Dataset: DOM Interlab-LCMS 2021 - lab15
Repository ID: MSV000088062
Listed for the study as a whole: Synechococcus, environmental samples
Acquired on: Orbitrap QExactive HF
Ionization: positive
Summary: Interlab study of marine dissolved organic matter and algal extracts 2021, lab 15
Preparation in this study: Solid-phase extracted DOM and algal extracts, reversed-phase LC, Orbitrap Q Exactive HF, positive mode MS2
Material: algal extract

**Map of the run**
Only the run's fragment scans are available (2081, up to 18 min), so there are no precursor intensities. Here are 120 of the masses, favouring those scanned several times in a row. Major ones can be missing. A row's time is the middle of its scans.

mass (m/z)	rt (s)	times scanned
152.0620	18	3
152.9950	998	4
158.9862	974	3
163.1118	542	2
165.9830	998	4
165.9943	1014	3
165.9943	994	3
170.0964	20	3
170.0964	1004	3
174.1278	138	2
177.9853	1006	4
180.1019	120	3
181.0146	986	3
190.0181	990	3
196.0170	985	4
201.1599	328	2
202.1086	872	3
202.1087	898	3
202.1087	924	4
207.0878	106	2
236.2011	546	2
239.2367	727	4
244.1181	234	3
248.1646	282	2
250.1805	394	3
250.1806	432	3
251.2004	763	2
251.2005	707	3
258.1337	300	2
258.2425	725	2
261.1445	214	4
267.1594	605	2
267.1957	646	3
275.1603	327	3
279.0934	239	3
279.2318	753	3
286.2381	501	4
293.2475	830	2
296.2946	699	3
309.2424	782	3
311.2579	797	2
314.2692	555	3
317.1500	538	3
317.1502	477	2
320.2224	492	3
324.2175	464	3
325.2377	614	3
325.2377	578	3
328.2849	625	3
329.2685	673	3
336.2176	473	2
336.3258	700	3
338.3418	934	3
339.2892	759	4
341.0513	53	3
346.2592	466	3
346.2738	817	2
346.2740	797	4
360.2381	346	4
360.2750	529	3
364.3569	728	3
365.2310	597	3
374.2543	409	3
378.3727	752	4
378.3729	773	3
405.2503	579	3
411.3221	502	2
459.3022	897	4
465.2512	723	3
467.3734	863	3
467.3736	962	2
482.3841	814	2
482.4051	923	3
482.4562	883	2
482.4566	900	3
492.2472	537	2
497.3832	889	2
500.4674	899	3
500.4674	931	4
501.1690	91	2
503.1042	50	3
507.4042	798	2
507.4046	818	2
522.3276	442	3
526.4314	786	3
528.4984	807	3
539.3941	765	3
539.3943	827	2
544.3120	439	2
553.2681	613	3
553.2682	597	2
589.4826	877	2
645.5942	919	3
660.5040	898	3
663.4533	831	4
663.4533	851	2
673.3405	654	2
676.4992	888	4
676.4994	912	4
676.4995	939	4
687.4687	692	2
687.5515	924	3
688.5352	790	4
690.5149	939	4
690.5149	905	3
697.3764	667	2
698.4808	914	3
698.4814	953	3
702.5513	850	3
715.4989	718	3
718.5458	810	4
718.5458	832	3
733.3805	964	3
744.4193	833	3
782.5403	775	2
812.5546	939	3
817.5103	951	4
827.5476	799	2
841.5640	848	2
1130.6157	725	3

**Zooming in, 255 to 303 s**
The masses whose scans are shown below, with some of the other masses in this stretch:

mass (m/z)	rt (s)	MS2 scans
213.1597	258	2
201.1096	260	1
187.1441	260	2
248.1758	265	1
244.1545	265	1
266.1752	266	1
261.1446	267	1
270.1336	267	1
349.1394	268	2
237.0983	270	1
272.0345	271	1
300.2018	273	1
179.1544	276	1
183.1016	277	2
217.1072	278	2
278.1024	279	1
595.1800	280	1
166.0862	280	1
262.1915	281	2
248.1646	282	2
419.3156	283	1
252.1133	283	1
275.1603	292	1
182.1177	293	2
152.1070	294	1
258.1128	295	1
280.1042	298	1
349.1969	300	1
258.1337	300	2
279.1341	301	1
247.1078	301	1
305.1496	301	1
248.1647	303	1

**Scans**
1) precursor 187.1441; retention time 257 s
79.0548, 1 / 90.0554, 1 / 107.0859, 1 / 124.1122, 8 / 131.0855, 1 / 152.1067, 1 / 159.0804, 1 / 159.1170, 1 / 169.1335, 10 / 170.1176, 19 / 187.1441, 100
C9H19N2O2+; most likely C9H18N2O2 as [M+H]+. No structure assigned. Confidence 0.77.
Annotated peaks:
- 187.1441 = C9H19N2O2+ (precursor)
- 170.1176 = C9H16NO2+
- 169.1335 = C9H17N2O+
- 152.1067 = C9H14NO+
- 124.1122 = C8H14N+
- 107.0859 = C8H11+
- 90.0554 = C3H8NO2+
- 79.0548 = C6H7+

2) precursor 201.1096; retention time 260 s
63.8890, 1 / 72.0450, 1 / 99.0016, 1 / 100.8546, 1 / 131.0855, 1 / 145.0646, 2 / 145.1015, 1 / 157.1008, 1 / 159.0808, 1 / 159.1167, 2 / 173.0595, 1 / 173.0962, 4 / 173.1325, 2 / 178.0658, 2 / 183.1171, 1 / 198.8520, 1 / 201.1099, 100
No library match. No confident formula.

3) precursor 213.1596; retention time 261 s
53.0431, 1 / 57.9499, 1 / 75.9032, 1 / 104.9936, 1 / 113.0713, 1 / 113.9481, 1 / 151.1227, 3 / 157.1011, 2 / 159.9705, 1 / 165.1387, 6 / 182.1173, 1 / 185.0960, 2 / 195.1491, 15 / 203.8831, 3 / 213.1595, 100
C11H21N2O2+; most likely C11H20N2O2 as [M+H]+. No structure assigned. Confidence 0.74.
Annotated peaks:
- 213.1595 = C11H21N2O2+ (precursor)
- 195.1491 = C11H19N2O+
- 182.1173 = C10H16NO2+
- 165.1387 = C10H17N2+
- 151.1227 = C9H15N2+
- 113.0713 = C5H9N2O+

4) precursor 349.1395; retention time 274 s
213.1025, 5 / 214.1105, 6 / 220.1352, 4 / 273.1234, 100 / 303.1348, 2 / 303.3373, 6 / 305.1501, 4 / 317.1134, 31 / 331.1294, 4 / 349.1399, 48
C17H21N2O6+; most likely C17H20N2O6 as [M+H]+. No structure assigned. Confidence 0.86.
Annotated peaks:
- 349.1399 = C17H21N2O6+ (precursor)
- 317.1134 = C16H17N2O5+
- 273.1234 = C15H17N2O3+
- 213.1025 = C13H13N2O+

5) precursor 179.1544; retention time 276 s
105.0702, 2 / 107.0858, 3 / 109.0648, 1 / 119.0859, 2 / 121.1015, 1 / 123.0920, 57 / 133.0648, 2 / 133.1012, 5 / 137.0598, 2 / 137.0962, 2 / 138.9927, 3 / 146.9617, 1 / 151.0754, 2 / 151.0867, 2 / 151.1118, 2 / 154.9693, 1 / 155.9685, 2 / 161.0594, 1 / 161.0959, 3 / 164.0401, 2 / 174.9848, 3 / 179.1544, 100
The ion is C11H19N2+. Confidence 0.99.
Annotated peaks:
- 179.1544 = C11H19N2+ (precursor)
- 133.1012 = C10H13+
- 123.0920 = C7H11N2+
- 107.0858 = C8H11+

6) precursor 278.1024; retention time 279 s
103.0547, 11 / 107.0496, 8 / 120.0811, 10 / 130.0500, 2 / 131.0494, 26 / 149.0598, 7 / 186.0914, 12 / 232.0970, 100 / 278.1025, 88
The ion is C14H16NO5+. Confidence 1.00. Likely class: Carboxylic acids and derivatives.
Annotated peaks:
- 278.1025 = C14H16NO5+ (precursor)
- 232.0970 = C13H14NO3+
- 186.0914 = C12H12NO+
- 149.0598 = C9H9O2+
- 131.0494 = C9H7O+
- 120.0811 = C8H10N+
- 107.0496 = C7H7O+
- 103.0547 = C8H7+

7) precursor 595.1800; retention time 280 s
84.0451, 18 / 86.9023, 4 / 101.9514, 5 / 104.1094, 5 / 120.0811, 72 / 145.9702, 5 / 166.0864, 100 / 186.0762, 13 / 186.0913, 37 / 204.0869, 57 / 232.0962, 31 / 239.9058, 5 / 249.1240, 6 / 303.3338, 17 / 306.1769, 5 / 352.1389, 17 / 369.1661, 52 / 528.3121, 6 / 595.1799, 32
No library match. No confident formula. Small ions: 120.0811 C8H10N+, 84.0451 C4H6NO+. Often a marker: 120.0811 (phenylalanine immonium), 84.0451 (glutamate or glutamine fragment); isomers are possible.

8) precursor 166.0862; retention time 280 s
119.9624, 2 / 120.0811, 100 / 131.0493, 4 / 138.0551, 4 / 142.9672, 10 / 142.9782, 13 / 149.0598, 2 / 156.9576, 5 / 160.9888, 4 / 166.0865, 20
The ion is C9H12NO2+. Confidence 1.00. Likely class: Carboxylic acids and derivatives.
Annotated peaks:
- 166.0865 = C9H12NO2+ (precursor)
- 131.0493 = C9H7O+
- 120.0811 = C8H10N+

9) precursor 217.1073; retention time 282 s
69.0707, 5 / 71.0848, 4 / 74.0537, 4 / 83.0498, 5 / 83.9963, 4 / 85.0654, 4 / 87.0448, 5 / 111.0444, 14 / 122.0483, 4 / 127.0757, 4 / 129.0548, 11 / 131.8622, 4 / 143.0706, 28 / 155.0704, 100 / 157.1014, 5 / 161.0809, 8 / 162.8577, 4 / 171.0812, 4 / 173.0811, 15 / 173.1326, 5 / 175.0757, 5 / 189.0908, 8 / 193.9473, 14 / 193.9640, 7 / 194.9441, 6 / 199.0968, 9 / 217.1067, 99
C10H17O5+; most likely C10H16O5 as [M+H]+. No structure assigned. Confidence 0.82.
Annotated peaks:
- 217.1067 = C10H17O5+ (precursor)
- 199.0968 = C10H15O4+
- 173.0811 = C8H13O4+
- 161.0809 = C7H13O4+
- 155.0704 = C8H11O3+
- 143.0706 = C7H11O3+
- 129.0548 = C6H9O3+
- 127.0757 = C7H11O2+
- 111.0444 = C6H7O2+
- 87.0448 = C4H7O2+
- 85.0654 = C5H9O+
- 83.0498 = C5H7O+
- 69.0707 = C5H9+

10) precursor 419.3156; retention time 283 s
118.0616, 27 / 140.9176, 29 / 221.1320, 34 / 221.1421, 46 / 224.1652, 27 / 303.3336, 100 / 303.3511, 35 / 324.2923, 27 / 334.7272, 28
Best ion formula, uncertain: C26H43O4+.

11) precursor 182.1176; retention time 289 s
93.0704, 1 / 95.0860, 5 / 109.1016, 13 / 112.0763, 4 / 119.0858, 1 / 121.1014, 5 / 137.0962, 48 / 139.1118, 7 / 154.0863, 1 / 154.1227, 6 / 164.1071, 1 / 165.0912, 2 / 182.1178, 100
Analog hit: Norepinephrine | NCC(O)c1ccc(O)c(O)c1 | [M+H-H2O]+ | delta +30.0470 | +C2H6. That gives C10H16NO2+. The link is tentative.
Annotated peaks:
- 182.1178 = C10H16NO2+ (precursor)
- 165.0912 = C10H13O2+
- 164.1071 = C10H14NO+
- 154.1227 = C9H16NO+
- 139.1118 = C9H15O+
- 137.0962 = C9H13O+
- 121.1014 = C9H13+
- 109.1016 = C8H13+
- 95.0860 = C7H11+
- 93.0704 = C7H9+

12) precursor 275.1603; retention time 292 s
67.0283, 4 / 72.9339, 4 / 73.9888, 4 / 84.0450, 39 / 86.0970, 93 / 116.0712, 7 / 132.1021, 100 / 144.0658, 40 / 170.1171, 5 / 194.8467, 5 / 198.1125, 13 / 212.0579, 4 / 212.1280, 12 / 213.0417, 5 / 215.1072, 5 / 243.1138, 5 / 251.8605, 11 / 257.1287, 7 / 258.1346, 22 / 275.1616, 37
Level 3: related to the [M+H]+ ion of gamma-Glutamylleucine, CC(C)CC(NC(=O)CCC(N)C(=O)O)C(=O)O, with +CH2 (+14.0157 Da). Ion C12H23N2O5+, neutral C12H22N2O5. Probably one more CH2 (methylated form or homolog); the site is not known. Treat the relationship as a lead only.
Annotated peaks:
- 275.1616 = C12H23N2O5+ (precursor)
- 258.1346 = C12H20NO5+
- 212.1280 = C11H18NO3+
- 198.1125 = C10H16NO3+
- 170.1171 = C9H16NO2+
- 144.0658 = C6H10NO3+
- 132.1021 = C6H14NO2+
- 116.0712 = C5H10NO2+
- 86.0970 = C5H12N+
- 84.0450 = C4H6NO+

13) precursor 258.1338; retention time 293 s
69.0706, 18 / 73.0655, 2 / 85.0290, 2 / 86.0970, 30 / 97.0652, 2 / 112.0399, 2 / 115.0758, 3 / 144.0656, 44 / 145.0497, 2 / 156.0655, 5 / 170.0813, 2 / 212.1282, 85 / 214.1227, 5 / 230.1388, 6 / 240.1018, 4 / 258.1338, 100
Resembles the [M+H]+ spectrum of 2-methyl-2-(piperidin-1-yl)propanoic acid (CC(C)(C(=O)O)N1CCCCC1, m/z 172.1332); the precursor differs by +C3H2O3. Likely C12H19NO5, observed as [M+H]+. The formula is firmer than the structure.
Annotated peaks:
- 258.1338 = C12H20NO5+ (precursor)
- 212.1282 = C11H18NO3+
- 170.0813 = C8H12NO3+
- 156.0655 = C7H10NO3+
- 145.0497 = C6H9O4+
- 144.0656 = C6H10NO3+
- 86.0970 = C5H12N+
- 69.0706 = C5H9+

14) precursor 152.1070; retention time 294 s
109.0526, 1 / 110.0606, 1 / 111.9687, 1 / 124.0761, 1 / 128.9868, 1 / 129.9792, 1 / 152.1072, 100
C9H14NO+; most likely C9H13NO as [M+H]+. No structure assigned. Confidence 0.91.
Annotated peaks:
- 152.1072 = C9H14NO+ (precursor)
- 124.0761 = C7H10NO+
- 110.0606 = C6H8NO+
- 109.0526 = C6H7NO+•

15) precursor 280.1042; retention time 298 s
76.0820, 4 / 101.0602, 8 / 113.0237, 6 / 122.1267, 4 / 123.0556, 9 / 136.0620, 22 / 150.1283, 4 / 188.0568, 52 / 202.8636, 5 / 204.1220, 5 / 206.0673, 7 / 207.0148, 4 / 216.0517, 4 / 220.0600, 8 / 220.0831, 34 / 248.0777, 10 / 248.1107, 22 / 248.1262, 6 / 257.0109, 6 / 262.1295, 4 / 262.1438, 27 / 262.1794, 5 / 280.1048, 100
C11H14N5O4+; most likely C11H13N5O4 as [M+H]+. No structure assigned. Confidence 0.90. Likely class: Carboxylic acids and derivatives.
Annotated peaks:
- 280.1048 = C11H14N5O4+ (precursor)
- 248.0777 = C10H10N5O3+
- 220.0831 = C9H10N5O2+
- 216.0517 = C9H6N5O2+
- 206.0673 = C8H8N5O2+
- 188.0568 = C8H6N5O+
- 136.0620 = C5H6N5+
- 123.0556 = C6H7N2O+
- 113.0237 = C5H5O3+
- 101.0602 = C5H9O2+
Candidates for C11H13N5O4 [M+H]+, with the chance of each:
- 0.17 COC(=O)CC(Nc1ncnc2nc[nH]c12)C(=O)OC (in silico)
- 0.83 something else

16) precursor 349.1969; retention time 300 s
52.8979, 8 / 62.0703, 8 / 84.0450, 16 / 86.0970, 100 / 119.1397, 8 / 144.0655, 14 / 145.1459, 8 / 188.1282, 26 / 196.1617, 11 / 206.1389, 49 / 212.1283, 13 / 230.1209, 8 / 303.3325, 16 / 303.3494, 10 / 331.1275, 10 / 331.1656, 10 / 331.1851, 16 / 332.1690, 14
C15H29N2O7+; most likely C15H28N2O7 as [M+H]+. No structure assigned. Confidence 0.95. Likely class: Carboxylic acids and derivatives.
Annotated peaks:
- 212.1283 = C11H18NO3+
- 206.1389 = C9H20NO4+
- 188.1282 = C9H18NO3+
- 144.0655 = C6H10NO3+
- 86.0970 = C5H12N+
- 84.0450 = C4H6NO+

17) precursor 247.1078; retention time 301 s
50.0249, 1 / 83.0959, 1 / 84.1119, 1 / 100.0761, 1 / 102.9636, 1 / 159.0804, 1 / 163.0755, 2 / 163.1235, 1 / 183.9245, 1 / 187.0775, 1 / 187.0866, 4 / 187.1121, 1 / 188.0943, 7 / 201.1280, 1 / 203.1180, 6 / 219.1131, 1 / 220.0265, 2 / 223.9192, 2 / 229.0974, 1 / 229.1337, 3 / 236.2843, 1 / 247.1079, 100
C13H15N2O3+; most likely C13H14N2O3 as [M+H]+. No structure assigned. Confidence 0.82.
Annotated peaks:
- 247.1079 = C13H15N2O3+ (precursor)
- 229.0974 = C13H13N2O2+
- 219.1131 = C12H15N2O2+
- 203.1180 = C12H15N2O+
- 188.0943 = C11H12N2O+•
- 187.0866 = C11H11N2O+
- 163.1235 = C10H15N2+
- 163.0755 = C10H11O2+
- 159.0804 = C11H11O+
- 100.0761 = C5H10NO+

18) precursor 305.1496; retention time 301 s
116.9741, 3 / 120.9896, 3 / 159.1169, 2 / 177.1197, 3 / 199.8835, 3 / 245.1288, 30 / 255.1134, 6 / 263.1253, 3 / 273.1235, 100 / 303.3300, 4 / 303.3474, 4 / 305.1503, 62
C16H21N2O4+; most likely C16H20N2O4 as [M+H]+. No structure assigned. Confidence 0.93.
Annotated peaks:
- 305.1503 = C16H21N2O4+ (precursor)
- 273.1235 = C15H17N2O3+
- 255.1134 = C15H15N2O2+
- 245.1288 = C14H17N2O2+
Candidates for C16H20N2O4 [M+H]+, with the chance of each:
- 0.39 Tomaymycin, CC=C1CC2C(OC)Nc3cc(O)c(OC)cc3C(=O)N2C1
- 0.61 something else

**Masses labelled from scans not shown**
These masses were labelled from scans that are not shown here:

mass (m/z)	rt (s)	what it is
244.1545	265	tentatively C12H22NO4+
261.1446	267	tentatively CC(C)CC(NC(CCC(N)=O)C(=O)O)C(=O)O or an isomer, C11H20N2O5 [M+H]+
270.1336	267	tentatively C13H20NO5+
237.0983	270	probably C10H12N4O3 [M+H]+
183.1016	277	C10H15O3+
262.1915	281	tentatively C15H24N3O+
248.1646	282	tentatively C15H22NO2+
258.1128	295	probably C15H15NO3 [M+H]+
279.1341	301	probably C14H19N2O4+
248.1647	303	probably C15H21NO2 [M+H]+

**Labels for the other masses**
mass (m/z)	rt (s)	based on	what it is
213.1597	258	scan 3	probably C11H20N2O2 [M+H]+
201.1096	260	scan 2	unassigned
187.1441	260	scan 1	probably C9H18N2O2 [M+H]+
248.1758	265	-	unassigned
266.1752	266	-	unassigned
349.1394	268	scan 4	probably C17H20N2O6 [M+H]+
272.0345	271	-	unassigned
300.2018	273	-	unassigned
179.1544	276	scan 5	C11H19N2+
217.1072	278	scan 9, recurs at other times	probably C10H16O5 [M+H]+ (perhaps background, or a peak's tail)
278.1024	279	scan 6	C14H16NO5+
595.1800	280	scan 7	unassigned
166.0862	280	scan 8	C9H12NO2+
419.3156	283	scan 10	tentatively C26H43O4+
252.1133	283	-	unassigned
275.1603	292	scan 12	probably C12H22N2O5 [M+H]+
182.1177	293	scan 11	C10H16NO2+
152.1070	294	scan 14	probably C9H13NO [M+H]+
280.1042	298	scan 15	probably C11H13N5O4 [M+H]+
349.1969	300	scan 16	probably C15H28N2O7 [M+H]+
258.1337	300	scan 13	probably C12H19NO5 [M+H]+
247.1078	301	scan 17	probably C13H14N2O3 [M+H]+
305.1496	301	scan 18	probably C16H20N2O4 [M+H]+